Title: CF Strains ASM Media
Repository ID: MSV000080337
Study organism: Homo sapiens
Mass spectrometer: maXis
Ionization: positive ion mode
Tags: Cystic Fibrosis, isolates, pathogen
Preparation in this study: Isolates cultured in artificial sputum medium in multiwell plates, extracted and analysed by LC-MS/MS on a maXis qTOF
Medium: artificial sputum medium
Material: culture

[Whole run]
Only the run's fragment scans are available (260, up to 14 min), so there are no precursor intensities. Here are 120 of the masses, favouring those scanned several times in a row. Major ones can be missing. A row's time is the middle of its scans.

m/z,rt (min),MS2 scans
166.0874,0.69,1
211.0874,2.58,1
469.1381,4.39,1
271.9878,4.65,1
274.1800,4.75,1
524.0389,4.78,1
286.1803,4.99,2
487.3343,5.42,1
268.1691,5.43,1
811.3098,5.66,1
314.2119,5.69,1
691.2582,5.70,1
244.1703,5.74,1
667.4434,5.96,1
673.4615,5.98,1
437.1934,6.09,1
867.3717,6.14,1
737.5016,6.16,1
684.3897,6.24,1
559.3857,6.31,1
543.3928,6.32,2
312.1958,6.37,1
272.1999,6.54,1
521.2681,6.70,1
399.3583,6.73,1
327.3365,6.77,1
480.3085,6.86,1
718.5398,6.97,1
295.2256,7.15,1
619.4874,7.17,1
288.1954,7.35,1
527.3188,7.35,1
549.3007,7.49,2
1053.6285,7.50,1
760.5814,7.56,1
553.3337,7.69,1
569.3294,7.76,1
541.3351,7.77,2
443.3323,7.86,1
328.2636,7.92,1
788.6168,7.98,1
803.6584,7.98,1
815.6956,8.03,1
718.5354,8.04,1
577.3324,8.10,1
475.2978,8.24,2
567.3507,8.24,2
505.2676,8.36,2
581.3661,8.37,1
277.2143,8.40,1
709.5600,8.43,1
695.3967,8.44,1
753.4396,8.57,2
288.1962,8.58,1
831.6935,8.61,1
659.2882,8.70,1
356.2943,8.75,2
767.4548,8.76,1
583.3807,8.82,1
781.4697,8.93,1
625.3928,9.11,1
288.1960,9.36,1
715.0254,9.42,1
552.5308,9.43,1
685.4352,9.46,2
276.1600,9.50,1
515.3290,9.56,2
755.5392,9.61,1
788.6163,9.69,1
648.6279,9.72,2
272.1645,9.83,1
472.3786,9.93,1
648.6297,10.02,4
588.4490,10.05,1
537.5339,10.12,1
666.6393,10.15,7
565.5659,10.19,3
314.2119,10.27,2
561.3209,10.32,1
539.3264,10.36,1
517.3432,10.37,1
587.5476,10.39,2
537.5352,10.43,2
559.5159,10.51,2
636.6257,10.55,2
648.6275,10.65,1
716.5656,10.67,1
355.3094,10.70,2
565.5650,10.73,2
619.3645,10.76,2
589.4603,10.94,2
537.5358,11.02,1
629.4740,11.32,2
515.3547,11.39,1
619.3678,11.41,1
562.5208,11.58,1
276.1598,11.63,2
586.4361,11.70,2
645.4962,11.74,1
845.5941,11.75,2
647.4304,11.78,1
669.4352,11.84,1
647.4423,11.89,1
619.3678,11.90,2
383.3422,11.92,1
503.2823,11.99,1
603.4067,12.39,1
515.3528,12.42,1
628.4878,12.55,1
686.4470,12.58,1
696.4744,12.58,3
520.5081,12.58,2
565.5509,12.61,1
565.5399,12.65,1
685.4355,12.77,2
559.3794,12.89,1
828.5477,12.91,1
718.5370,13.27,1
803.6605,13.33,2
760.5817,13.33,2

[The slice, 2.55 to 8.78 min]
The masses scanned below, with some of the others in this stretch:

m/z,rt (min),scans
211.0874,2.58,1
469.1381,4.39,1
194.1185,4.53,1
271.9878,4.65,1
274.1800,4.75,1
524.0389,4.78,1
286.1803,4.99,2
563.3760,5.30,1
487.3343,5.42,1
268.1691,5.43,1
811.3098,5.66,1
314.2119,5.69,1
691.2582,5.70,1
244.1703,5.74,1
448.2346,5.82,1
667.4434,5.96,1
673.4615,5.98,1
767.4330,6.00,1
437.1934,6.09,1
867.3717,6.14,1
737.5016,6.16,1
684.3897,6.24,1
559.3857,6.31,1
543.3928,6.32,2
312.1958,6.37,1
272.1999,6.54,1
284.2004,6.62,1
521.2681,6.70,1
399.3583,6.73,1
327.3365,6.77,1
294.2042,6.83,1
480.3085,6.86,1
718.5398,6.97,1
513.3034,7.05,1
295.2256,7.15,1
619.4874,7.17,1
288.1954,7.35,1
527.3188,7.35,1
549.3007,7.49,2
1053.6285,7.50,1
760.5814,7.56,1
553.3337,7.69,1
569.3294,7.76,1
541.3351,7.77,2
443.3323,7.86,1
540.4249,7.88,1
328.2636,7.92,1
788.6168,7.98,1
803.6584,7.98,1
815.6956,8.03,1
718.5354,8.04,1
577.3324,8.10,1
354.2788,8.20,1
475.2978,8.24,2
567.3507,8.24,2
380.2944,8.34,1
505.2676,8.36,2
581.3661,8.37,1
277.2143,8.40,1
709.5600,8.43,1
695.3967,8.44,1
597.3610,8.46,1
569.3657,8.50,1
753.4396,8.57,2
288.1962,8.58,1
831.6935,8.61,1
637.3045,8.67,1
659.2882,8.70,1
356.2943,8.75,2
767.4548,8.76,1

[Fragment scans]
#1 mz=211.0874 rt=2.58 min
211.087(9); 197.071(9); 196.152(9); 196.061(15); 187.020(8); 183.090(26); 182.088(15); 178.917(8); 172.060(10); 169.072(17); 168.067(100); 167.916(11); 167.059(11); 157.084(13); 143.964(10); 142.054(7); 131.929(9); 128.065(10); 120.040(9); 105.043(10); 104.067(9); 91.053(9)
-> C13H11N2O+; most likely C13H10N2O as [M+H]+. No structure assigned.

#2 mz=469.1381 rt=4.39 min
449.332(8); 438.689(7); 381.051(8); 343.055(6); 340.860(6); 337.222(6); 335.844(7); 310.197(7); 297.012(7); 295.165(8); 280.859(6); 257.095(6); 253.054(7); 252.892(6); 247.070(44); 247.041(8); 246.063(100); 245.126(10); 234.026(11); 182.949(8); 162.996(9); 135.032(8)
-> Tentatively phenazine-1-carboxamide, NC(=O)c1cccc2nc3ccccc3nc12 (C13H9N3O, [2M+Na]+). Another ion of the same compound would help confirm this.
Fragment ions: 247.070 C11H8N6Na+

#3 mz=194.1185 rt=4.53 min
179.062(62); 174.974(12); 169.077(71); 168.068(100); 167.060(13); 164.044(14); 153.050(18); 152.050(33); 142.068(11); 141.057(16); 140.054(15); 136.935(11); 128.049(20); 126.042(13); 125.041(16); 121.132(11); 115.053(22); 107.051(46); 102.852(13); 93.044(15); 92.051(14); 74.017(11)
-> Ion formula probably C11H16NO2+. This scan alone may not settle the call. Some main peaks are unassigned, so the spectrum may be mixed.

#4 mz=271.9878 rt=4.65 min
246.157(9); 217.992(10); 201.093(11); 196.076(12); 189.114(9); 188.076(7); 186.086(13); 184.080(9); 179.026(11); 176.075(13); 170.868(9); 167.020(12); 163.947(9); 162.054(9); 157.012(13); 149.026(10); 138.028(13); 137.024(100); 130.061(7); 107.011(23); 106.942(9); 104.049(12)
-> [M+H]+ of C11H7Cl2NO3; a weak lead is Pyoluteorin, O=C(c1cc(Cl)c(Cl)[nH]1)c1c(O)cccc1O or something close to it. Class: Organooxygen compounds.
Fragment ions: 104.049 C7H6N+ (loss of C4H2Cl2O3); 137.024 C7H5O3+ (loss of C4H3Cl2N); 179.026 C10H8ClO+ (loss of CClNO2)
Chance of each structure for C11H7Cl2NO3 [M+H]+: Pyoluteorin, O=C(c1cc(Cl)c(Cl)[nH]1)c1c(O)cccc1O 43%; other 57%

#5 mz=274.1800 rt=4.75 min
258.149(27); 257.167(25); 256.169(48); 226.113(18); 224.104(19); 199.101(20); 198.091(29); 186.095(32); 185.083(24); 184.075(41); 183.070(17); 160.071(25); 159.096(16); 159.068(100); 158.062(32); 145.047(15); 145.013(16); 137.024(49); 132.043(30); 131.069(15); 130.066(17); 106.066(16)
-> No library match. No formula scored well. Neutral losses: H2O to 256.169. Fragments with one fitting formula: 106.066 C7H8N+.

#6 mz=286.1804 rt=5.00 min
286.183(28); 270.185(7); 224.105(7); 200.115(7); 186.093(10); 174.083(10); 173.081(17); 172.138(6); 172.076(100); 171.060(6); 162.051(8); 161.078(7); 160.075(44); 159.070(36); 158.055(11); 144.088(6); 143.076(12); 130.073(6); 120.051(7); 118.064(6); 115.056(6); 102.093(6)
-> C18H24NO2+; most likely C18H23NO2 as [M+H]+. No structure assigned. Class: Quinolines and derivatives.
Fragment ions: 118.064 C8H8N+ (loss of C10H16O2); 160.075 C10H10NO+ (loss of C8H14O); 172.076 C11H10NO+ (loss of C7H14O); 186.093 C12H12NO+ (loss of C6H12O); 224.105 C15H14NO+; 286.183 precursor

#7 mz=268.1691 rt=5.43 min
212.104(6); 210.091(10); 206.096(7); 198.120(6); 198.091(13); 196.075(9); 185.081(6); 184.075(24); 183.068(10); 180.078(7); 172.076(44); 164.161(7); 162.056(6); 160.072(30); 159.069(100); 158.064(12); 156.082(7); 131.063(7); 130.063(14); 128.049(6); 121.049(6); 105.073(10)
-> C18H22NO+; most likely C18H21NO as [M+H]+. No structure assigned. Class: Quinolines and derivatives.
Fragment ions: 128.049 C9H6N+ (loss of C9H16O); 156.082 C11H10N+ (loss of C7H12O); 172.076 C11H10NO+ (loss of C7H12); 184.075 C12H10NO+ (loss of C6H12); 196.075 C13H10NO+ (loss of C5H12); 198.091 C13H12NO+ (loss of C5H10); 206.096 C15H12N+; 210.091 C14H12NO+ (loss of C4H10)

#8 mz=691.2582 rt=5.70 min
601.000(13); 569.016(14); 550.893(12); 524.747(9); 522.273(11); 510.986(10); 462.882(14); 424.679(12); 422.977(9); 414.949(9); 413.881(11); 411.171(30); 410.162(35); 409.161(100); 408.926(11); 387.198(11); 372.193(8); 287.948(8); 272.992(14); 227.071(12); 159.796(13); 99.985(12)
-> Ion formula probably C32H44NaO15+.

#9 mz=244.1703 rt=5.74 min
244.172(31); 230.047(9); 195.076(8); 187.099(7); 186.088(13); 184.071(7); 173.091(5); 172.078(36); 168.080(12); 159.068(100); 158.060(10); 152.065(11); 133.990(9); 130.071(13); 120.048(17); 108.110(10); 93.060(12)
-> C16H22NO+; most likely C16H21NO as [M+H]+. No structure assigned.

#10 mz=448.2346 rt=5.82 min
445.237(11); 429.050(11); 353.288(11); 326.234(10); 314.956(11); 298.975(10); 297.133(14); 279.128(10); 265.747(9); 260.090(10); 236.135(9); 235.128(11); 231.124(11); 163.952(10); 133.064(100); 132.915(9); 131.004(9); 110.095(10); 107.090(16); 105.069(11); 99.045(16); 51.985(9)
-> Ion formula probably C24H34NO7+. Another ion of the same compound would help confirm this.
Fragment ions: 99.045 C5H7O2+; 105.069 C8H9+; 110.095 C7H12N+; 133.064 C9H9O+; 231.124 C11H19O5+; 260.090 C14H14NO4+ (loss of C10H20O3); 297.133 C15H21O6+ (loss of C9H13NO)

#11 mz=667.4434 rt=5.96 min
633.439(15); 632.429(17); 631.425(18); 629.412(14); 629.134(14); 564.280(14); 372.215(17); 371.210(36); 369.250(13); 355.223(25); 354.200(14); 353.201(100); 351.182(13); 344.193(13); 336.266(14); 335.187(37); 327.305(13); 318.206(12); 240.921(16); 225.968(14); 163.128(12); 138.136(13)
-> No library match. No formula scored well. Neutral losses: 2 H2O to 631.425.

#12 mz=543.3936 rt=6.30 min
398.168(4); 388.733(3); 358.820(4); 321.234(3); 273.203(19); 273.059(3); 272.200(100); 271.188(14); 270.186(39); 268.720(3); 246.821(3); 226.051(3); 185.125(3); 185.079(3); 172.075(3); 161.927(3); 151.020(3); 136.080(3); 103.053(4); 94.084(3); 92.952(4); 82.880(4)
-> Ion formula probably C36H51N2O2+.
Fragment ions: 270.186 C18H24NO+; 272.200 C18H26NO+

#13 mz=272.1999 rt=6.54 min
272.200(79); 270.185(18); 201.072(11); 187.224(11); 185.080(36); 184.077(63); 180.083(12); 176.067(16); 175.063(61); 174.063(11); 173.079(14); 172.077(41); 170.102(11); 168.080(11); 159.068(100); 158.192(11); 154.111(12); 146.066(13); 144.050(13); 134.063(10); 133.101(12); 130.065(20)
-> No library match. No formula scored well. Fragments with one fitting formula: 130.065 C9H8N+.

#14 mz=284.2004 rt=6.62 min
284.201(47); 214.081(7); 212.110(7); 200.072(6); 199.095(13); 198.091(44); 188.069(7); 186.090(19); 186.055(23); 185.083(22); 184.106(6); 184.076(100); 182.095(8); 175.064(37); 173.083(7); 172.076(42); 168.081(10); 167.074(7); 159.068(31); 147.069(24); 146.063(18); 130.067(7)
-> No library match. Ranked ion formulas (unconfirmed): C19H26NO+ 0.75. Top candidate: [M+H]+ of C19H25NO. If C19H26NO+: fragment formulas: 198.091 C13H12NO+, 186.090 C12H12NO+, 184.076 C12H10NO+, 182.095 C13H12N+, 172.076 C11H10NO+, 168.081 C12H10N+.

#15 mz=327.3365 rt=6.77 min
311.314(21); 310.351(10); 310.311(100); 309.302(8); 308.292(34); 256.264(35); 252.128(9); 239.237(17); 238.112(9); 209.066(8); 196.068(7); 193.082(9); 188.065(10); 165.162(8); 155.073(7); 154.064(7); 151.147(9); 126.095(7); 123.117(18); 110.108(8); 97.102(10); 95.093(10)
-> C20H43N2O+; most likely C20H42N2O as [M+H]+. No structure assigned.
Fragment ions: 97.102 C7H13+; 123.117 C9H15+; 151.147 C11H19+; 239.237 C16H31O+ (loss of C4H12N2); 256.264 C16H34NO+ (loss of C4H9N); 310.311 C20H40NO+ (loss of NH3)
Chance of each structure for C20H42N2O [M+H]+: palmitoylputrescine, CCCCCCCCCCCCCCCC(=O)NCCCCN 14%; N-(2-aminoethyl)octadecanamide, CCCCCCCCCCCCCCCCCC(=O)NCCN 7%; 4-amino-N-hexadecylbutanamide, CCCCCCCCCCCCCCCCNC(=O)CCCN 4%; other 75%

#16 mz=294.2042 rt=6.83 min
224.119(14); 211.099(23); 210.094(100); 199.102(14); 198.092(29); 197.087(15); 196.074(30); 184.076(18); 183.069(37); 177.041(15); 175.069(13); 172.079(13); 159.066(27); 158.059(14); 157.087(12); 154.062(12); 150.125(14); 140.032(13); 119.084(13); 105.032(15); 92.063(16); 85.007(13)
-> Ion formula probably C15H29NNaO3+. Another ion of the same compound would help confirm this. Some main peaks are unassigned, so the spectrum may be mixed.

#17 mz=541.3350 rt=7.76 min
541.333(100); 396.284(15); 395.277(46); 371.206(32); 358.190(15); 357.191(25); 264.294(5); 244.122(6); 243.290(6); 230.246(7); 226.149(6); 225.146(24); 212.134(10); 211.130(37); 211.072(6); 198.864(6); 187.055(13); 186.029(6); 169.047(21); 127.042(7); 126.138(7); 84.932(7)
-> Ion formula probably C27H50NaO9+.
Fragment ions: 169.047 C6H10NaO4+; 211.130 C10H20NaO3+; 225.146 C11H22NaO3+; 395.277 C21H40NaO5+ (loss of C6H10O4); 541.333 precursor
Chance of each structure for C27H50O9 [M+Na]+: CCCCCCCC(COC1OC(C)C(O)C(O)C1O)CC(=O)OC(CCCCCCC)CC(=O)O 8%; CCCCCCCC(CC(=O)OC(CCCCCCC)CC(=O)O)OCC1OC(C)C(O)C(O)C1O 3%; other 89%

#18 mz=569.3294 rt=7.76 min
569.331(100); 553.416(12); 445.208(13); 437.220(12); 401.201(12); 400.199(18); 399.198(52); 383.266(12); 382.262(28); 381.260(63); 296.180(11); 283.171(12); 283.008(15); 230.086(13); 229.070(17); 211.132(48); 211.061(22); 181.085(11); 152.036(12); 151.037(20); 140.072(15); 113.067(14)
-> Ion formula probably C28H50NaO10+. This scan alone may not settle the call.

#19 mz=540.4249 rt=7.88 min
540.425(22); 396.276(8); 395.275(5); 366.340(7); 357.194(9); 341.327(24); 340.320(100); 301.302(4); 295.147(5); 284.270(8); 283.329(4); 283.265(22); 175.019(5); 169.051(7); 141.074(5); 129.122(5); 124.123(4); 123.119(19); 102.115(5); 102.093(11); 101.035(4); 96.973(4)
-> Ion formula probably C31H58NO6+.
Fragment ions: 169.051 C8H9O4+; 283.265 C18H35O2+; 340.320 C21H42NO2+; 396.276 C22H38NO5+ (loss of C9H20O); 540.425 precursor

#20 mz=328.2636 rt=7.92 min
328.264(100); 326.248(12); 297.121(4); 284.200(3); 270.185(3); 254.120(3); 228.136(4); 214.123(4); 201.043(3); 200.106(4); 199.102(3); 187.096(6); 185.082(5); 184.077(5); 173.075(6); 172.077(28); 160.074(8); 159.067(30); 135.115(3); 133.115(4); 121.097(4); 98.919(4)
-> C22H34NO+; most likely C22H33NO as [M+H]+. No structure assigned.

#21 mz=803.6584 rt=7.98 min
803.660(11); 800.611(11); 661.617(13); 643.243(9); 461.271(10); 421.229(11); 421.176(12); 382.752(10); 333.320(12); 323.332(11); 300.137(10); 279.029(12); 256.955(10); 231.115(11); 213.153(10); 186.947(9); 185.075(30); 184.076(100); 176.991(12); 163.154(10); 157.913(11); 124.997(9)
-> Ion formula probably C45H92N2O7P+.
Fragment ions: 124.997 C4HN2O3+; 184.076 C12H10NO+; 323.332 C22H43O+; 803.660 precursor

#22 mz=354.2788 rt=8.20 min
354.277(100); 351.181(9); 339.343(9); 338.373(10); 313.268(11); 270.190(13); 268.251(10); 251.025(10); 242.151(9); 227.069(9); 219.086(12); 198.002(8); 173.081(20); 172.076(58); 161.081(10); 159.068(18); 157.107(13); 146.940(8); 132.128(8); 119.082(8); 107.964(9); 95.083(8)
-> Ion formula probably C24H36NO+.

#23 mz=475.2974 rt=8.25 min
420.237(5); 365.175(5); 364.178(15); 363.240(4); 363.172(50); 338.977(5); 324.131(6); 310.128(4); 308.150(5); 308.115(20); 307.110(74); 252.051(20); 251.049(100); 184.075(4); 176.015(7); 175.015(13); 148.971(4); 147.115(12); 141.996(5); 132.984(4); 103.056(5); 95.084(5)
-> Ion formula probably C28H44O4P+.

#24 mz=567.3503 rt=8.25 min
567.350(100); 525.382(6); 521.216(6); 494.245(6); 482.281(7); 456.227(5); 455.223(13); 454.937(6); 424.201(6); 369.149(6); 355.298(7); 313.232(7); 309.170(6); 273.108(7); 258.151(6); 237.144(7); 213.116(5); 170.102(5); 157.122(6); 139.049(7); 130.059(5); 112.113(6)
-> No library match. No formula scored well. Fragments with one fitting formula: 170.102 C6H12N5O+, 112.113 C7H14N+.

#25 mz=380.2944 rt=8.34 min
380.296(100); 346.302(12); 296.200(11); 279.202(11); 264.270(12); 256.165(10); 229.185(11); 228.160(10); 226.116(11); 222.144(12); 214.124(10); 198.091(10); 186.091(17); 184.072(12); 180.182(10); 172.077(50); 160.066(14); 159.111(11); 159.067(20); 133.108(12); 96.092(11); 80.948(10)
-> Ion formula probably C26H38NO+. This scan alone may not settle the call.

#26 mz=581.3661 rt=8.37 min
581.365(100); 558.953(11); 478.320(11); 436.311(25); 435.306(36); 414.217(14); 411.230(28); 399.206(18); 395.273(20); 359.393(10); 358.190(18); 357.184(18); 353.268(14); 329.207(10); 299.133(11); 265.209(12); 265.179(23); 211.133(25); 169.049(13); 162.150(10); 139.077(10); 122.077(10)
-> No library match. No formula scored well. Neutral losses: C6H10O4 to 435.306. Fragments with one fitting formula: 162.150 C8H20NO2+.

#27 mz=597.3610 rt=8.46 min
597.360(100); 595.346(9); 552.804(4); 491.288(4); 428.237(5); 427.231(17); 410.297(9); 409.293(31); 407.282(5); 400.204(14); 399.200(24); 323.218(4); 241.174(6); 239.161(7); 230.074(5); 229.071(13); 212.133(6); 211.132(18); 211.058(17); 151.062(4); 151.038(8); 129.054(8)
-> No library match. No formula scored well.

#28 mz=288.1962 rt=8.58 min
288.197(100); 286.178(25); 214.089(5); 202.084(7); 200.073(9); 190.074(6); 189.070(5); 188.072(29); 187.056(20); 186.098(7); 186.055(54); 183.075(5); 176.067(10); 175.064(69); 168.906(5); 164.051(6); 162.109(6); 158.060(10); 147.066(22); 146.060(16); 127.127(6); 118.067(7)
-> The ion is C18H26NO2+. This scan alone may not settle the call.

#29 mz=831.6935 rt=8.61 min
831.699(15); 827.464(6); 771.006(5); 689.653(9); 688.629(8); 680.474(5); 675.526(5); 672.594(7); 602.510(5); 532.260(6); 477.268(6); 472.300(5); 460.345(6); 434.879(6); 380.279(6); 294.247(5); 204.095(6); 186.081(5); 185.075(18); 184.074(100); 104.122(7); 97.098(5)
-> Ion formula probably C47H96N2O7P+.
Fragment ions: 184.074 C5H15NO4P+; 380.279 C22H38NO4+; 831.699 precursor

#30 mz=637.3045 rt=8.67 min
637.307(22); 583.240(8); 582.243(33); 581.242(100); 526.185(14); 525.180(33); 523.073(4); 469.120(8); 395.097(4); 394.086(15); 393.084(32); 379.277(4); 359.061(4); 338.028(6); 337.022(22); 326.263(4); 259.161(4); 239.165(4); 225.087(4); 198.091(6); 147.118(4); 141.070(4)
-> Ion formula probably C33H51O8P2+.
Fragment ions: 147.118 C11H15+; 225.087 C8H18O5P+; 393.084 C15H23O8P2+; 469.120 C21H27O8P2+ (loss of C12H24); 525.180 C25H35O8P2+ (loss of C8H16); 581.242 C29H43O8P2+ (loss of C4H8); 637.307 precursor
Chance of each structure for C33H50O8P2 [M+H]+: CC(C)(C)c1ccc(OP2(=O)OCC3(CO2)COP(=O)(Oc2ccc(C(C)(C)C)cc2C(C)(C)C)OC3)c(C(C)(C)C)c1 47%; other 53%

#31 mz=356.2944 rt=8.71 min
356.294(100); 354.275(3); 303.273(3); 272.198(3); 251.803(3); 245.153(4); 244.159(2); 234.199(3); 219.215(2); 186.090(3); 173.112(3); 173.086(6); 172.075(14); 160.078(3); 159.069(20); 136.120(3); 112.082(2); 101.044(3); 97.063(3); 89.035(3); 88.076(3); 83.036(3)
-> Ion formula probably C24H38NO+.

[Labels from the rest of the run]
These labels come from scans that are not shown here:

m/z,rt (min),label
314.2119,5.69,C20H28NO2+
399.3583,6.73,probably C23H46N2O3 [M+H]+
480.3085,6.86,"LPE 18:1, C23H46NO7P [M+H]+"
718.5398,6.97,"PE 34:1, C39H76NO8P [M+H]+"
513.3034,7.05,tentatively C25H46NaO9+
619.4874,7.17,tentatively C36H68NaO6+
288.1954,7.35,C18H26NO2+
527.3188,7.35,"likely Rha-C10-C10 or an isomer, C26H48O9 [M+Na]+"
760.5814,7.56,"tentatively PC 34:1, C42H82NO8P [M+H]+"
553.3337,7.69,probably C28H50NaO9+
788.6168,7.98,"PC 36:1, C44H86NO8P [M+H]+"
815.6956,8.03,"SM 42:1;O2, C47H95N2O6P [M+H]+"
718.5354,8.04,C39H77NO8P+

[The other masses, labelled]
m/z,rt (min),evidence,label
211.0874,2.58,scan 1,probably C13H10N2O [M+H]+
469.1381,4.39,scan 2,"tentatively phenazine-1-carboxamide, C13H9N3O [2M+Na]+"
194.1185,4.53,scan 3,tentatively C11H16NO2+ (the spectrum may be mixed)
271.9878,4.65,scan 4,"tentatively Pyoluteorin or an isomer, C11H7Cl2NO3 [M+H]+"
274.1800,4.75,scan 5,no label
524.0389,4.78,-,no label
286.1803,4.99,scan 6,probably C18H23NO2 [M+H]+
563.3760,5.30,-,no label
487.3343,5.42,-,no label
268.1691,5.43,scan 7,probably C18H21NO [M+H]+
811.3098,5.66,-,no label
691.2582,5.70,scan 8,tentatively C32H44NaO15+
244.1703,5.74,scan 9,probably C16H21NO [M+H]+
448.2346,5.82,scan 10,tentatively C24H34NO7+
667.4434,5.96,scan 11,no label
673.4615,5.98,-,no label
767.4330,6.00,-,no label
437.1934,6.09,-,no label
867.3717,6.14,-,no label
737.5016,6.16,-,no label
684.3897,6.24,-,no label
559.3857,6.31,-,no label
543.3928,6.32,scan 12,tentatively C36H51N2O2+
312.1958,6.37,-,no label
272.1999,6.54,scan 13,no label
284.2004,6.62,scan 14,no label
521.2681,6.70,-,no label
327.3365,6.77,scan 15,probably C20H42N2O [M+H]+
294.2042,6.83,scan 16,tentatively C15H29NNaO3+ (the spectrum may be mixed)
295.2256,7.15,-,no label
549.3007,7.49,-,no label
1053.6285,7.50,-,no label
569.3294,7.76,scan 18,tentatively C28H50NaO10+
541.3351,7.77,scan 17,tentatively C27H50NaO9+
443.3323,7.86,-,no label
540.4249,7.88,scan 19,tentatively C31H58NO6+
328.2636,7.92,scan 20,probably C22H33NO [M+H]+
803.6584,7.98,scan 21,tentatively C45H92N2O7P+
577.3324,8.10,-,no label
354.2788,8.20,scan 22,tentatively C24H36NO+
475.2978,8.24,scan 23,tentatively C28H44O4P+
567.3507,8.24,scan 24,no label
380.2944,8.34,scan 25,tentatively C26H38NO+
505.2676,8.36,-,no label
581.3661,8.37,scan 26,no label
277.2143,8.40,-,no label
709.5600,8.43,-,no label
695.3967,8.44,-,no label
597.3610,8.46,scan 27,no label
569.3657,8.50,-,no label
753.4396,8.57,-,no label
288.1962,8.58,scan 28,probably C18H26NO2+
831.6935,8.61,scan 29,tentatively C47H96N2O7P+
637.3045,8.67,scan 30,tentatively C33H51O8P2+
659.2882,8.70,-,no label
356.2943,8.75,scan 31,tentatively C24H38NO+
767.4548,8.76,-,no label